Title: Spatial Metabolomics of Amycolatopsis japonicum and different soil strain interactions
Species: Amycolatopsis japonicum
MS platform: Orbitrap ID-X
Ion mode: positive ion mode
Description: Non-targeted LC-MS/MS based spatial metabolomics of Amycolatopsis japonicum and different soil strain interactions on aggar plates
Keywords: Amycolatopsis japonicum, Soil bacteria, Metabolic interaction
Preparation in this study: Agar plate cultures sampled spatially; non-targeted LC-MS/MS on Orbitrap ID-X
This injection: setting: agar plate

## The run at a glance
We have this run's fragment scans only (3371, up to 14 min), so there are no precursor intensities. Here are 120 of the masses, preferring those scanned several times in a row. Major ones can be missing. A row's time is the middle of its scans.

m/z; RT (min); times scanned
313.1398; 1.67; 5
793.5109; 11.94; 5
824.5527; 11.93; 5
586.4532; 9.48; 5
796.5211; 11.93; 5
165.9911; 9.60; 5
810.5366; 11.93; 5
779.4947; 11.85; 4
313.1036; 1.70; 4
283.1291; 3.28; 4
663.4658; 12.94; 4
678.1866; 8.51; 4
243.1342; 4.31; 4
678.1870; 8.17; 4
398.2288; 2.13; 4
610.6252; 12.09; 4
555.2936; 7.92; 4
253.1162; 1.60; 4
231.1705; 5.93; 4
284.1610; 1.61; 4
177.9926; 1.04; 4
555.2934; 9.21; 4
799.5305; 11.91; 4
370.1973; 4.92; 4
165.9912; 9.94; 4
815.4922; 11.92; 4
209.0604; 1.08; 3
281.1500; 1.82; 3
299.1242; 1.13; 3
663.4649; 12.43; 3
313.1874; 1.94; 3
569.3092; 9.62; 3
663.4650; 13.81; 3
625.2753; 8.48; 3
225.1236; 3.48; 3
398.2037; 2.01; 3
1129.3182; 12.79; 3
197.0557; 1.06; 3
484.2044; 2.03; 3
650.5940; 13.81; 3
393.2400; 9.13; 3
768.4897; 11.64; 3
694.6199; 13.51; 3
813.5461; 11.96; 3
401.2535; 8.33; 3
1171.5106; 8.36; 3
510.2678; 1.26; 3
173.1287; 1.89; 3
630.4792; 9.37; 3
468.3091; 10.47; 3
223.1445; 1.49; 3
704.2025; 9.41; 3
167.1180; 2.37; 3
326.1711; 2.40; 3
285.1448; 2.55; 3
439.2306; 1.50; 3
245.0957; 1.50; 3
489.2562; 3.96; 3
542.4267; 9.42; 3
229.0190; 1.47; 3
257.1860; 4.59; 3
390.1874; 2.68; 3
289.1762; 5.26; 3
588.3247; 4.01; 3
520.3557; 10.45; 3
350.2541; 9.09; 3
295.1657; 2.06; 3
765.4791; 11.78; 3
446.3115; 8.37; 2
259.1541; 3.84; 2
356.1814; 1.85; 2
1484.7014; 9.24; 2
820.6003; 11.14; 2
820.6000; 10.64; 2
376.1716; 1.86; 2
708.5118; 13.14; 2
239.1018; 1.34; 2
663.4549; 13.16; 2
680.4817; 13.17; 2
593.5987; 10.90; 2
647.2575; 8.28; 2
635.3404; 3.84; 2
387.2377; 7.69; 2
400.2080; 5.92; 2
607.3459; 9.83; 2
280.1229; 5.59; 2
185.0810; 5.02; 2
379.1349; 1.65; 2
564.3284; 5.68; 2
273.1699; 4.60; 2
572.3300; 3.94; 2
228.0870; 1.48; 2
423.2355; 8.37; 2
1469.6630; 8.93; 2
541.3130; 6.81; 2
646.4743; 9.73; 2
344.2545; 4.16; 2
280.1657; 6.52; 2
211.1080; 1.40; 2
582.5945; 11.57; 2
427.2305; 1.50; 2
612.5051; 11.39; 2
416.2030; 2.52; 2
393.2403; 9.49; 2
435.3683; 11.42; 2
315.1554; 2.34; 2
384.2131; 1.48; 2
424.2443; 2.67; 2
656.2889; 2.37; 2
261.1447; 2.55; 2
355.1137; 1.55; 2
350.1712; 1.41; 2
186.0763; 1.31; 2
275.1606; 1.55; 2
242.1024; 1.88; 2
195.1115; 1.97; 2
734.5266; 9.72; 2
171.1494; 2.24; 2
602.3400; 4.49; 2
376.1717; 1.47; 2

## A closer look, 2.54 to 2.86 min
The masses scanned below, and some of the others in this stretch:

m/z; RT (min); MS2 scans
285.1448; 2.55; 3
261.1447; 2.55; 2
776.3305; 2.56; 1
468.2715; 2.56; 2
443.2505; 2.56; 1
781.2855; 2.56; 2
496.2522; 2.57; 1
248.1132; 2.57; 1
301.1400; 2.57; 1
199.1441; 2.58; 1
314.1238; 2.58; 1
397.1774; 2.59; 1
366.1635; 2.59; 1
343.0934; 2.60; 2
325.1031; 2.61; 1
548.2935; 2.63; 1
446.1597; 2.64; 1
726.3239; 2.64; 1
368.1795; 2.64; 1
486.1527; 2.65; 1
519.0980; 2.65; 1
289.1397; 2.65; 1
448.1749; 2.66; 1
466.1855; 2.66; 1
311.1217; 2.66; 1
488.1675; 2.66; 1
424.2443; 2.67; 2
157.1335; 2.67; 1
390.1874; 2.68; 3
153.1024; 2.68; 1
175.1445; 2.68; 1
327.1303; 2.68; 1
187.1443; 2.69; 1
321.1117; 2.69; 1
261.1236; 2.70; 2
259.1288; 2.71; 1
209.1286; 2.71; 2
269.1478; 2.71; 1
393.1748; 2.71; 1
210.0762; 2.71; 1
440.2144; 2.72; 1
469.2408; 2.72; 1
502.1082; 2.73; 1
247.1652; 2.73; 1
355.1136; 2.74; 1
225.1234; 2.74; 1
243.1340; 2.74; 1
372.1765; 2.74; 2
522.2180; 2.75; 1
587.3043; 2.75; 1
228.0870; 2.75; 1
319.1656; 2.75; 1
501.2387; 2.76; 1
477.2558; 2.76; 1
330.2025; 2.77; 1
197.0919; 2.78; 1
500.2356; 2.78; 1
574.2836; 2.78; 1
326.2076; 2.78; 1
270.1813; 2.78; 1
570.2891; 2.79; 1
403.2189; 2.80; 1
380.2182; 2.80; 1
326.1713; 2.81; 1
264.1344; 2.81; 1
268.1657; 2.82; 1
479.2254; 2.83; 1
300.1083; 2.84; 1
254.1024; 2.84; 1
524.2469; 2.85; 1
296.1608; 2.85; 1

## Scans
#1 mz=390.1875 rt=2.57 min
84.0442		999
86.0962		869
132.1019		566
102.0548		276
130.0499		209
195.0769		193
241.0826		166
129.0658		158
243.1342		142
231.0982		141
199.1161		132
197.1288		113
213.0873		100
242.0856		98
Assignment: Tentatively Glu-Glu-Leu, CC(C)CC(NC(=O)C(CCC(=O)O)NC(=O)C(N)CCC(=O)O)C(=O)O or a related isomer (C16H27N3O8, [M+H]+). Estimated probability 0.52. Likely class: Polypeptides.
Assigned peaks: 84.0442 C4H6NO+ | 86.0962 C5H12N+ | 102.0548 C4H8NO2+ | 129.0658 C5H9N2O2+ | 130.0499 C5H8NO3+ | 132.1019 C6H14NO2+ | 195.0769 C9H11N2O3+ | 197.1288 C10H17N2O2+ | 213.0873 C9H13N2O4+ | 231.0982 C9H15N2O5+ | 241.0826 C10H13N2O5+ | 243.1342 C11H19N2O4+
Chance of each structure for C16H27N3O8 [M+H]+: Glu-Glu-Leu, CC(C)CC(NC(=O)C(CCC(=O)O)NC(=O)C(N)CCC(=O)O)C(=O)O (0.34) | Glu-Glu-Ile, CCC(C)C(NC(=O)C(CCC(=O)O)NC(=O)C(N)CCC(=O)O)C(=O)O (0.10) | other (0.56)

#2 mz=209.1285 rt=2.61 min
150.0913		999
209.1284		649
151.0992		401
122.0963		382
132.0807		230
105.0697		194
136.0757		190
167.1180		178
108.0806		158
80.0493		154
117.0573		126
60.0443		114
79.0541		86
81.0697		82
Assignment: Composition C11H17N2O2+; not identified further. Estimated probability 0.99.
Assigned peaks: 60.0443 C2H6NO+ | 79.0541 C6H7+ | 80.0493 C5H6N+ | 81.0697 C6H9+ | 105.0697 C8H9+ | 108.0806 C7H10N+ | 117.0573 C8H7N+• | 122.0963 C8H12N+ | 132.0807 C9H10N+ | 136.0757 C8H10NO+ | 150.0913 C9H12NO+ | 151.0992 C9H13NO+• | 167.1180 C9H15N2O+ | 209.1284 precursor

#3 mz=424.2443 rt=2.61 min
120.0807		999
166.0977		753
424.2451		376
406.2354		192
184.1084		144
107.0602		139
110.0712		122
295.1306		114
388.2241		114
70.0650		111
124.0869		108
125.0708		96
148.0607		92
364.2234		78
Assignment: Tentative composition C21H34N3O6+. Estimated probability 0.63.
Assigned peaks: 70.0650 C4H8N+ | 107.0602 C6H7N2+ | 110.0712 C5H8N3+ | 120.0807 C8H10N+ | 124.0869 C6H10N3+ | 125.0708 C6H9N2O+ | 148.0607 C5H10NO4+ | 166.0977 C8H12N3O+ | 184.1084 C8H14N3O2+ | 364.2234 C19H30N3O4+ | 388.2241 C21H30N3O4+ | 424.2451 precursor

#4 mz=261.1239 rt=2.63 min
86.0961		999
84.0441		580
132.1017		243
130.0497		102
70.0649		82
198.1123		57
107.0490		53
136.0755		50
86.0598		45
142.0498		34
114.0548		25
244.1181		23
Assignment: Composition C14H17N2O3+; not identified further. Estimated probability 0.99. Likely class: Carboxylic acids and derivatives.
Assigned peaks: 70.0649 C4H8N+ | 84.0441 C4H6NO+ | 86.0598 C4H8NO+ | 86.0961 C5H12N+ | 107.0490 C7H7O+ | 130.0497 C5H8NO3+ | 136.0755 C8H10NO+

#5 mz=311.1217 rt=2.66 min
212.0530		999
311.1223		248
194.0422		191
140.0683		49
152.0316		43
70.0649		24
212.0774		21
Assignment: Ion C12H20N2NaO6+, likely [M+Na]+ of C12H20N2O6; structure open. Estimated probability 0.99. Likely class: Carboxylic acids and derivatives.
Assigned peaks: 140.0683 C5H11NNaO2+ | 152.0316 C5H7NNaO3+ | 194.0422 C7H9NNaO4+ | 212.0530 C7H11NNaO5+ | 311.1223 precursor
Chance of each structure for C12H20N2O6 [M+Na]+: CC(=O)NC(CCC(=O)NC(C(=O)O)C(C)C)C(=O)O (in silico) (0.19) | CCCC(NC(=O)CCC(NC(C)=O)C(=O)O)C(=O)O (0.08) | other (0.73)

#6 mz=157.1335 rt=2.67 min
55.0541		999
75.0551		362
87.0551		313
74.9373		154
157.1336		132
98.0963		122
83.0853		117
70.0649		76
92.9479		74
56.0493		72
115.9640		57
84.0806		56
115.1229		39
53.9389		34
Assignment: Ion C8H17N2O+, likely [M+H]+ of C8H16N2O; structure open. Estimated probability 0.82.
Assigned peaks: 55.0541 C4H7+ | 56.0493 C3H6N+ | 70.0649 C4H8N+ | 75.0551 C2H7N2O+ | 83.0853 C6H11+ | 84.0806 C5H10N+ | 87.0551 C3H7N2O+ | 98.0963 C6H12N+ | 157.1336 precursor

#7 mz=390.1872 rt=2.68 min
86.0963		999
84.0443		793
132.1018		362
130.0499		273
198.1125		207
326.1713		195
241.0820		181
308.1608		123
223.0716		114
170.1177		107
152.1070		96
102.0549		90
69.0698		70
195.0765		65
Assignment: Ion C16H28N3O8+, likely [M+H]+ of C16H27N3O8; structure open. Estimated probability 1.00. Likely class: Carboxylic acids and derivatives.
Assigned peaks: 69.0698 C5H9+ | 84.0443 C4H6NO+ | 86.0963 C5H12N+ | 102.0549 C4H8NO2+ | 130.0499 C5H8NO3+ | 132.1018 C6H14NO2+ | 152.1070 C9H14NO+ | 170.1177 C9H16NO2+ | 195.0765 C9H11N2O3+ | 198.1125 C10H16NO3+ | 241.0820 C10H13N2O5+ | 308.1608 C15H22N3O4+ | 326.1713 C15H24N3O5+

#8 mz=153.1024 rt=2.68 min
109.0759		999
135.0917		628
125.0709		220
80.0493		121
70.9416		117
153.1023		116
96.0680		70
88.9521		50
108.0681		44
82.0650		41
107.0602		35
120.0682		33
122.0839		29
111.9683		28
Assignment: Ion C8H13N2O+, likely [M+H]+ of C8H12N2O; structure open. Estimated probability 0.86. Likely class: Diazines.
Assigned peaks: 80.0493 C5H6N+ | 82.0650 C5H8N+ | 109.0759 C6H9N2+ | 125.0709 C6H9N2O+ | 135.0917 C8H11N2+ | 153.1023 precursor

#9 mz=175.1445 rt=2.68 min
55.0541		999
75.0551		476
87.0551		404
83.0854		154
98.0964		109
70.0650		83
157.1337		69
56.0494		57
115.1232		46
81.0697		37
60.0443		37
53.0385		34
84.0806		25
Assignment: Composition C8H19N2O2+; not identified further. Estimated probability 1.00.
Assigned peaks: 55.0541 C4H7+ | 56.0494 C3H6N+ | 70.0650 C4H8N+ | 75.0551 C2H7N2O+ | 83.0854 C6H11+ | 87.0551 C3H7N2O+ | 98.0964 C6H12N+ | 115.1232 C6H15N2+ | 157.1337 C8H17N2O+

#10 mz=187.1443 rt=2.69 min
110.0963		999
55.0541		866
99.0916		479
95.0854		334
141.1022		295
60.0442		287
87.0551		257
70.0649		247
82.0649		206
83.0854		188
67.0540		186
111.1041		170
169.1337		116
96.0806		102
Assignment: Ion C9H19N2O2+, likely [M+H]+ of C9H18N2O2; structure open. Estimated probability 0.99.
Assigned peaks: 55.0541 C4H7+ | 60.0442 C2H6NO+ | 67.0540 C5H7+ | 70.0649 C4H8N+ | 82.0649 C5H8N+ | 83.0854 C6H11+ | 87.0551 C3H7N2O+ | 95.0854 C7H11+ | 96.0806 C6H10N+ | 99.0916 C5H11N2+ | 110.0963 C7H12N+ | 141.1022 C7H13N2O+ | 169.1337 C9H17N2O+

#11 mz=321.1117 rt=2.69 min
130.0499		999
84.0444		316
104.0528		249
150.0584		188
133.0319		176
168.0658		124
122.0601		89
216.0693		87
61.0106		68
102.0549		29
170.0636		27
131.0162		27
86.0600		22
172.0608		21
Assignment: Ion C12H21N2O6S+, likely [M+H]+ of C12H20N2O6S; structure open. Estimated probability 1.00. Likely class: Carboxylic acids and derivatives.
Assigned peaks: 61.0106 C2H5S+ | 84.0444 C4H6NO+ | 104.0528 C4H10NS+ | 122.0601 C7H8NO+ | 130.0499 C5H8NO3+ | 133.0319 C5H9O2S+ | 150.0584 C5H12NO2S+ | 168.0658 C8H10NO3+ | 216.0693 C9H14NO3S+
Chance of each structure for C12H20N2O6S [M+H]+: CSCCC(NC(=O)CCC(NC(C)=O)C(=O)O)C(=O)O (in silico) (0.22) | other (0.78)

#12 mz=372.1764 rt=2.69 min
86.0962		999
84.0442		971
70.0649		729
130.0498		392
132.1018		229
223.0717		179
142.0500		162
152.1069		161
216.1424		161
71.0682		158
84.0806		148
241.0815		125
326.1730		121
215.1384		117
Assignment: Elutes with scan 1, and the two masses fit one molecule, C16H27N3O8, as [M+H]+ there and [M+H-H2O]+ here. The ion is then C16H26N3O7+.
Assigned peaks: 70.0649 C4H8N+ | 84.0442 C4H6NO+ | 84.0806 C5H10N+ | 86.0962 C5H12N+ | 130.0498 C5H8NO3+ | 132.1018 C6H14NO2+ | 142.0500 C6H8NO3+ | 152.1069 C9H14NO+ | 215.1384 C10H19N2O3+ | 223.0717 C10H11N2O4+ | 241.0815 C10H13N2O5+

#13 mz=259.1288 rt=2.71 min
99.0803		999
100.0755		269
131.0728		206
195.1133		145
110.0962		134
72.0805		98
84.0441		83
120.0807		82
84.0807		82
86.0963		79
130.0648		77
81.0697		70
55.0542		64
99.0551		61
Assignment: Ion C11H19N2O5+, likely [M+H]+ of C11H18N2O5; structure open. Estimated probability 0.81.
Assigned peaks: 55.0542 C4H7+ | 72.0805 C4H10N+ | 81.0697 C6H9+ | 84.0441 C4H6NO+ | 84.0807 C5H10N+ | 86.0963 C5H12N+ | 99.0551 C4H7N2O+ | 99.0803 C6H11O+ | 100.0755 C5H10NO+ | 110.0962 C7H12N+ | 120.0807 C8H10N+ | 130.0648 C9H8N+ | 131.0728 C9H9N+• | 195.1133 C10H15N2O2+

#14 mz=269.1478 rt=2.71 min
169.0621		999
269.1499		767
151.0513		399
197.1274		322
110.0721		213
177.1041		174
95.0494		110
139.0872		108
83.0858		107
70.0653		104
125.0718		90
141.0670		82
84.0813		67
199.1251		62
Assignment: Small ions: 84.0813 C5H10N+, 83.0858 C6H11+, 70.0653 C4H8N+. No confident formula. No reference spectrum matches.

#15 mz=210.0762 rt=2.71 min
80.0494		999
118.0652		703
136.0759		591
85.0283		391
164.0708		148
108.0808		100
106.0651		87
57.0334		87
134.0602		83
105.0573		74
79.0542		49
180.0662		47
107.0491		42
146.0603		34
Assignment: Composition C10H12NO4+; not identified further. Estimated probability 0.99.
Assigned peaks: 57.0334 C3H5O+ | 79.0542 C6H7+ | 80.0494 C5H6N+ | 85.0283 C4H5O2+ | 106.0651 C7H8N+ | 107.0491 C7H7O+ | 108.0808 C7H10N+ | 118.0652 C8H8N+ | 134.0602 C8H8NO+ | 136.0759 C8H10NO+ | 164.0708 C9H10NO2+ | 180.0662 C9H10NO3+

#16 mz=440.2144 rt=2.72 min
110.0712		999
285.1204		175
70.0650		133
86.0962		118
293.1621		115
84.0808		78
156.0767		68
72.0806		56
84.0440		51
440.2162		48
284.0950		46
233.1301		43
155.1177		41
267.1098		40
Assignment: Tentative composition C19H30N5O7+. Estimated probability 0.53.
Assigned peaks: 70.0650 C4H8N+ | 72.0806 C4H10N+ | 84.0440 C4H6NO+ | 84.0808 C5H10N+ | 86.0962 C5H12N+ | 110.0712 C5H8N3+ | 155.1177 C8H15N2O+ | 156.0767 C6H10N3O2+ | 285.1204 C13H19NO6+• | 293.1621 C16H23NO4+• | 440.2162 precursor

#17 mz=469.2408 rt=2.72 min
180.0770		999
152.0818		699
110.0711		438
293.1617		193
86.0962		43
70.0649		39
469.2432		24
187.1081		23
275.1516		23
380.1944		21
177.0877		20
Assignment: Ion C20H33N6O7+, likely [M+H]+ of C20H32N6O7; structure open. Estimated probability 0.99. Likely class: Polypeptides.
Assigned peaks: 86.0962 C5H12N+ | 110.0711 C5H8N3+ | 152.0818 C7H10N3O+ | 180.0770 C8H10N3O2+ | 469.2432 precursor
Chance of each structure for C20H32N6O7 [M+H]+: CC(=O)NC(Cc1cnc[nH]1)C(=O)NC(CC(C)C)C(=O)NC(CO)C(=O)NC(C)C(=O)O (in silico) (0.12) | other (0.88)

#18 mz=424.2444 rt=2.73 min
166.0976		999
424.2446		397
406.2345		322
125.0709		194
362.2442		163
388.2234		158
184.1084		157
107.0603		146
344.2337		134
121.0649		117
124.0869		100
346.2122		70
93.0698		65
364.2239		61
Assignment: Tentative composition C21H34N3O6+. Estimated probability 0.51.
Assigned peaks: 93.0698 C7H9+ | 107.0603 C6H7N2+ | 121.0649 C8H9O+ | 124.0869 C6H10N3+ | 125.0709 C6H9N2O+ | 166.0976 C8H12N3O+ | 184.1084 C8H14N3O2+ | 344.2337 C20H30N3O2+ | 346.2122 C19H28N3O3+ | 362.2442 C20H32N3O3+ | 388.2234 C21H30N3O4+ | 406.2345 C21H32N3O5+ | 424.2446 precursor

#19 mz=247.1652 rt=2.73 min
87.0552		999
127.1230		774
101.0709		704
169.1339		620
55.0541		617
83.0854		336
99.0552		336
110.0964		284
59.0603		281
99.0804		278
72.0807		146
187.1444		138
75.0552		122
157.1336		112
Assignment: Ion C11H23N2O4+, likely [M+H]+ of C11H22N2O4; structure open. Estimated probability 0.96.
Assigned peaks: 55.0541 C4H7+ | 59.0603 C2H7N2+ | 72.0807 C4H10N+ | 75.0552 C2H7N2O+ | 83.0854 C6H11+ | 87.0552 C3H7N2O+ | 99.0552 C4H7N2O+ | 99.0804 C6H11O+ | 101.0709 C4H9N2O+ | 110.0964 C7H12N+ | 127.1230 C7H15N2+ | 157.1336 C8H17N2O+ | 169.1339 C9H17N2O+ | 187.1444 C9H19N2O2+

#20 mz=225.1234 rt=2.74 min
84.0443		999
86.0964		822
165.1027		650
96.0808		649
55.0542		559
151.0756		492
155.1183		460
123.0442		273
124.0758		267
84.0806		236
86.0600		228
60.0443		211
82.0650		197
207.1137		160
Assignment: Composition C11H17N2O3+; not identified further. Estimated probability 0.91.
Assigned peaks: 55.0542 C4H7+ | 60.0443 C2H6NO+ | 82.0650 C5H8N+ | 84.0443 C4H6NO+ | 84.0806 C5H10N+ | 86.0600 C4H8NO+ | 86.0964 C5H12N+ | 96.0808 C6H10N+ | 123.0442 C7H7O2+ | 124.0758 C7H10NO+ | 151.0756 C9H11O2+ | 155.1183 C8H15N2O+ | 165.1027 C9H13N2O+

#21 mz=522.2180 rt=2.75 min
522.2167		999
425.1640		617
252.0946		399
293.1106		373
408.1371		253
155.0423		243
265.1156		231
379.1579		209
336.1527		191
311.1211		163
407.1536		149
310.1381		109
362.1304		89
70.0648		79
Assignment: Ion C21H33N5NaO9+, likely [M+Na]+ of C21H33N5O9; structure open. Estimated probability 0.92. Likely class: Carboxylic acids and derivatives. This ion alone may not settle the call.
Assigned peaks: 70.0648 C4H8N+ | 155.0423 C4H8N2NaO3+ | 265.1156 C11H18N2NaO4+ | 293.1106 C12H18N2NaO5+ | 310.1381 C12H21N3NaO5+ | 311.1211 C12H20N2NaO6+ | 336.1527 C14H23N3NaO5+ | 362.1304 C12H20N5O8+ | 379.1579 C15H24N4NaO6+ | 407.1536 C16H24N4NaO7+ | 408.1371 C16H23N3NaO8+ | 425.1640 C16H26N4NaO8+ | 522.2167 precursor

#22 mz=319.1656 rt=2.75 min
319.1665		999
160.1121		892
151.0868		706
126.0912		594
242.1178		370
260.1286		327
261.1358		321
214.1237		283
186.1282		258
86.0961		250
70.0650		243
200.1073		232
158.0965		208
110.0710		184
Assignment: Tentative composition C17H23N2O4+. Estimated probability 0.54.
Assigned peaks: 70.0650 C4H8N+ | 86.0961 C5H12N+ | 126.0912 C7H12NO+ | 151.0868 C8H11N2O+ | 158.0965 C11H12N+ | 160.1121 C11H14N+ | 186.1282 C13H16N+ | 200.1073 C13H14NO+ | 242.1178 C15H16NO2+ | 260.1286 C15H18NO3+ | 261.1358 C15H19NO3+• | 319.1665 precursor

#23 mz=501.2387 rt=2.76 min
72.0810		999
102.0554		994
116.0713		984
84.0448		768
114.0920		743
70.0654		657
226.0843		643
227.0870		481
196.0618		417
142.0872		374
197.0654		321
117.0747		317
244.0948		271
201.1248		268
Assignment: Ion C21H34N5O9+, likely [M+H]+ of C21H33N5O9; structure open. Estimated probability 0.86. Likely class: Carboxylic acids and derivatives. What was isolated is the M+1 isotope of that ion.

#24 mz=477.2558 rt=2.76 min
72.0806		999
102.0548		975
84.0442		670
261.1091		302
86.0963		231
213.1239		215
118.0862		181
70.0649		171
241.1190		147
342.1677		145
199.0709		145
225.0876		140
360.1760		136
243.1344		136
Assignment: Ion C20H37N4O9+, likely [M+H]+ of C20H36N4O9; structure open. Estimated probability 0.90.
Assigned peaks: 70.0649 C4H8N+ | 72.0806 C4H10N+ | 84.0442 C4H6NO+ | 86.0963 C5H12N+ | 102.0548 C4H8NO2+ | 118.0862 C5H12NO2+ | 199.0709 C8H11N2O4+ | 213.1239 C10H17N2O3+ | 225.0876 C10H13N2O4+ | 241.1190 C11H17N2O4+ | 243.1344 C11H19N2O4+ | 360.1760 C15H26N3O7+

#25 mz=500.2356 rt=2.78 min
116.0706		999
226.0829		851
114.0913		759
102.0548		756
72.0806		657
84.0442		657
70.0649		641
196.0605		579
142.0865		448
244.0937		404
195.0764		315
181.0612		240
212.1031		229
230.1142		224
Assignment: Elutes with scan 21, and the two masses fit one molecule, C21H33N5O9, as [M+Na]+ there and [M+H]+ here. So this ion is probably C21H34N5O9+.
Assigned peaks: 70.0649 C4H8N+ | 72.0806 C4H10N+ | 84.0442 C4H6NO+ | 102.0548 C4H8NO2+ | 114.0913 C6H12NO+ | 116.0706 C5H10NO2+ | 142.0865 C7H12NO2+ | 181.0612 C8H9N2O3+ | 195.0764 C9H11N2O3+ | 196.0605 C9H10NO4+ | 212.1031 C9H14N3O3+ | 226.0829 C9H12N3O4+ | 230.1142 C9H16N3O4+ | 244.0937 C11H16O6+•
Chance of each structure for C21H33N5O9 [M+H]+: CC(=O)NC(C(=O)NC(CCC(=O)O)C(=O)NC(CC(N)=O)C(=O)N1CCCC1C(=O)O)C(C)C (in silico) (0.16) | other (0.84)

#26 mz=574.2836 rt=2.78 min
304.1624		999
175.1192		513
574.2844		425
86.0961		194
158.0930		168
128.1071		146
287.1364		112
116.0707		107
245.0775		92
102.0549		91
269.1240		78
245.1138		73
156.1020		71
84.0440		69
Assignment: Tentative composition C23H40N7O10+. Estimated probability 0.73.
Assigned peaks: 84.0440 C4H6NO+ | 86.0961 C5H12N+ | 102.0549 C4H8NO2+ | 116.0707 C5H10NO2+ | 128.1071 C7H14NO+ | 156.1020 C8H14NO2+ | 158.0930 C6H12N3O2+ | 175.1192 C6H15N4O2+ | 269.1240 C11H17N4O4+ | 574.2844 precursor

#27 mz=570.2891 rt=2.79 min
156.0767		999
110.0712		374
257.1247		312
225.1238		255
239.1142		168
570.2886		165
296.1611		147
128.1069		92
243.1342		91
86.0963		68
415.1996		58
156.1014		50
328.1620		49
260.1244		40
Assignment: Ion C24H40N7O9+, likely [M+H]+ of C24H39N7O9; structure open. Estimated probability 0.99. Likely class: Polypeptides.
Assigned peaks: 86.0963 C5H12N+ | 110.0712 C5H8N3+ | 128.1069 C7H14NO+ | 156.0767 C6H10N3O2+ | 156.1014 C8H14NO2+ | 225.1238 C11H17N2O3+ | 239.1142 C10H15N4O3+ | 257.1247 C10H17N4O4+ | 328.1620 C13H22N5O5+ | 570.2886 precursor

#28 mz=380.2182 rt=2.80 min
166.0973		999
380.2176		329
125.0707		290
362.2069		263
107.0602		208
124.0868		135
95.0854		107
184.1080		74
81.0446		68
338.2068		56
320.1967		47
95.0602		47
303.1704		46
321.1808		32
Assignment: Ion C19H30N3O5+, likely [M+H]+ of C19H29N3O5; structure open. Estimated probability 0.87.
Assigned peaks: 81.0446 C4H5N2+ | 95.0602 C5H7N2+ | 95.0854 C7H11+ | 107.0602 C6H7N2+ | 124.0868 C6H10N3+ | 125.0707 C6H9N2O+ | 166.0973 C8H12N3O+ | 184.1080 C8H14N3O2+ | 303.1704 C17H23N2O3+ | 320.1967 C17H26N3O3+ | 338.2068 C17H28N3O4+ | 362.2069 C19H28N3O4+ | 380.2176 precursor

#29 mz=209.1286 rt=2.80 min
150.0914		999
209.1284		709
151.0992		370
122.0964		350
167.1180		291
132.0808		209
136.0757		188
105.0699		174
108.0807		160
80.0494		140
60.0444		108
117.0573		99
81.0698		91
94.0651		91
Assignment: Composition C11H17N2O2+; not identified further. Estimated probability 0.99.
Assigned peaks: 60.0444 C2H6NO+ | 80.0494 C5H6N+ | 81.0698 C6H9+ | 94.0651 C6H8N+ | 105.0699 C8H9+ | 108.0807 C7H10N+ | 122.0964 C8H12N+ | 132.0808 C9H10N+ | 136.0757 C8H10NO+ | 150.0914 C9H12NO+ | 151.0992 C9H13NO+• | 167.1180 C9H15N2O+ | 209.1284 precursor

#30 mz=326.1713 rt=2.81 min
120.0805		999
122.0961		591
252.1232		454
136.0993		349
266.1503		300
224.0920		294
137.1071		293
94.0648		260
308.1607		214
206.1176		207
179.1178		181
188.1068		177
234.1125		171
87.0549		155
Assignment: Tentative composition C15H24N3O5+. Estimated probability 0.78.
Assigned peaks: 87.0549 C3H7N2O+ | 94.0648 C6H8N+ | 120.0805 C8H10N+ | 122.0961 C8H12N+ | 136.0993 C8H12N2+• | 137.1071 C8H13N2+ | 179.1178 C10H15N2O+ | 188.1068 C12H14NO+ | 206.1176 C12H16NO2+ | 224.0920 C11H14NO4+ | 234.1125 C13H16NO3+ | 252.1232 C13H18NO4+ | 266.1503 C13H20N3O3+ | 308.1607 C15H22N3O4+

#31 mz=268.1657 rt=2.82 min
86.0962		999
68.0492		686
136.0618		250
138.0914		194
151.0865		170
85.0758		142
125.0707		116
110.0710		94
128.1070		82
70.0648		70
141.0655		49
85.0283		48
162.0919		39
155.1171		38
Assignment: Tentative composition C13H22N3O3+. Estimated probability 0.64.
Assigned peaks: 68.0492 C4H6N+ | 70.0648 C4H8N+ | 85.0283 C4H5O2+ | 85.0758 C4H9N2+ | 86.0962 C5H12N+ | 110.0710 C5H8N3+ | 125.0707 C6H9N2O+ | 128.1070 C7H14NO+ | 138.0914 C8H12NO+ | 141.0655 C6H9N2O2+ | 151.0865 C8H11N2O+

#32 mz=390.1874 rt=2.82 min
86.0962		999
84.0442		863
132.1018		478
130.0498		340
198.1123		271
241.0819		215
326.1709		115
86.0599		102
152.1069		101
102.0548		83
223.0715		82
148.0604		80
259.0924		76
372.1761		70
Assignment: Ion C16H28N3O8+, likely [M+H]+ of C16H27N3O8; structure open. Estimated probability 1.00. Likely class: Carboxylic acids and derivatives.
Assigned peaks: 84.0442 C4H6NO+ | 86.0599 C4H8NO+ | 86.0962 C5H12N+ | 102.0548 C4H8NO2+ | 130.0498 C5H8NO3+ | 132.1018 C6H14NO2+ | 148.0604 C5H10NO4+ | 152.1069 C9H14NO+ | 198.1123 C10H16NO3+ | 241.0819 C10H13N2O5+ | 259.0924 C10H15N2O6+ | 326.1709 C15H24N3O5+ | 372.1761 C16H26N3O7+

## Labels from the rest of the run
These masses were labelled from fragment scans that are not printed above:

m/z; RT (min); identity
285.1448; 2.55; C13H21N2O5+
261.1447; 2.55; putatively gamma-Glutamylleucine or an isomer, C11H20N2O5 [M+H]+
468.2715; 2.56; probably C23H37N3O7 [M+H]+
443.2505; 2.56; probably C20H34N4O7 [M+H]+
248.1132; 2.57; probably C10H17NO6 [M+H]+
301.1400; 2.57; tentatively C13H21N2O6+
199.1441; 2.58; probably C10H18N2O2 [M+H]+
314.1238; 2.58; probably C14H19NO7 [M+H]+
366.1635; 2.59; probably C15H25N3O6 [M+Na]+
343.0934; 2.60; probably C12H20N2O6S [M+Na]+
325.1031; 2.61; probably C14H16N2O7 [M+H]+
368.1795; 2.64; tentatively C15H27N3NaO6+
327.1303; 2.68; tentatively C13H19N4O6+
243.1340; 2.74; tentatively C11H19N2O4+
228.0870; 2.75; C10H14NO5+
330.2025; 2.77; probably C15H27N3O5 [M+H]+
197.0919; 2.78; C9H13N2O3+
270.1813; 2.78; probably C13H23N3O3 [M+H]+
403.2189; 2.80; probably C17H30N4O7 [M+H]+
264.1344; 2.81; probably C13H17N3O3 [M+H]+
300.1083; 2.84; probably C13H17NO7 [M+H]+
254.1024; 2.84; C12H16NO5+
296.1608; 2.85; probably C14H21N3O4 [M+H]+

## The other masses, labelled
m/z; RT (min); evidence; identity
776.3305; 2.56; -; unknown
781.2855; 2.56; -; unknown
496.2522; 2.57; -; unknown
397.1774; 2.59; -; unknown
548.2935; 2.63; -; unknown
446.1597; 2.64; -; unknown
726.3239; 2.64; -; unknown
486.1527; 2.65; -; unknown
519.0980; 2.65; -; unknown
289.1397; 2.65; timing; probably [M+H]+ of the molecule that gives 311.1217 (C12H20N2O6)
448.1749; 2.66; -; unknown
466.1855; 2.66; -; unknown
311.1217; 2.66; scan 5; probably C12H20N2O6 [M+Na]+
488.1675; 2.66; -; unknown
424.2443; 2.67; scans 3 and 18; tentatively C21H34N3O6+
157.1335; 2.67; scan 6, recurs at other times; probably C8H16N2O [M+H]+ (perhaps background, or a peak's tail)
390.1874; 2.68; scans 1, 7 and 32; tentatively Glu-Glu-Leu or an isomer, C16H27N3O8 [M+H]+
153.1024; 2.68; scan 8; probably C8H12N2O [M+H]+
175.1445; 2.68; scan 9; C8H19N2O2+
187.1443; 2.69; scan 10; probably C9H18N2O2 [M+H]+
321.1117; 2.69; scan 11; probably C12H20N2O6S [M+H]+
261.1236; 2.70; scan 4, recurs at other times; C14H17N2O3+ (perhaps background, or a peak's tail)
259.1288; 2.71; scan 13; probably C11H18N2O5 [M+H]+
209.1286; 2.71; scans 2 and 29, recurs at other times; C11H17N2O2+ (perhaps background, or a peak's tail)
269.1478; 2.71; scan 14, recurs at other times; unknown (perhaps background, or a peak's tail)
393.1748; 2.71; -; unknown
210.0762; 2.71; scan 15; C10H12NO4+
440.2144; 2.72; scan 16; tentatively C19H30N5O7+
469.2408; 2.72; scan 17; probably C20H32N6O7 [M+H]+
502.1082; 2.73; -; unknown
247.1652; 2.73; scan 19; probably C11H22N2O4 [M+H]+
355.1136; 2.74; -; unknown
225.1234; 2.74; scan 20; C11H17N2O3+
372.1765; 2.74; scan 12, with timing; probably [M+H-H2O]+ of the molecule that gives 390.1874 (tentatively Glu-Glu-Leu or an isomer)
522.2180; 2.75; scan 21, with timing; probably [M+Na]+ of the molecule that gives 500.2356 (C21H33N5O9)
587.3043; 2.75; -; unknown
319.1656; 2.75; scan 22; tentatively C17H23N2O4+
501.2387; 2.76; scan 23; perhaps an isotope peak of C21H34N5O9+
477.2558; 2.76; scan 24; probably C20H36N4O9 [M+H]+
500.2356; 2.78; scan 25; probably C21H33N5O9 [M+H]+
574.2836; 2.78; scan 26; tentatively C23H40N7O10+
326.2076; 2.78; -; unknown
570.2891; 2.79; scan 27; probably C24H39N7O9 [M+H]+
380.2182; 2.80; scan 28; probably C19H29N3O5 [M+H]+
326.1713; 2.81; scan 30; tentatively C15H24N3O5+
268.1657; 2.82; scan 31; tentatively C13H22N3O3+
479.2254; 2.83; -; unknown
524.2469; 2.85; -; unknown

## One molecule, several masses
- At 2.66 min, 2 masses probably come from one molecule, C12H20N2O6: 311.1217 [M+Na]+ and 289.1397 [M+H]+.
- At 2.68 min, 2 masses probably come from one molecule, tentatively Glu-Glu-Leu or an isomer (C16H27N3O8): 390.1874 [M+H]+ and 372.1765 [M+H-H2O]+.
- At 2.78 min, 2 masses probably come from one molecule, C21H33N5O9: 500.2356 [M+H]+ and 522.2180 [M+Na]+.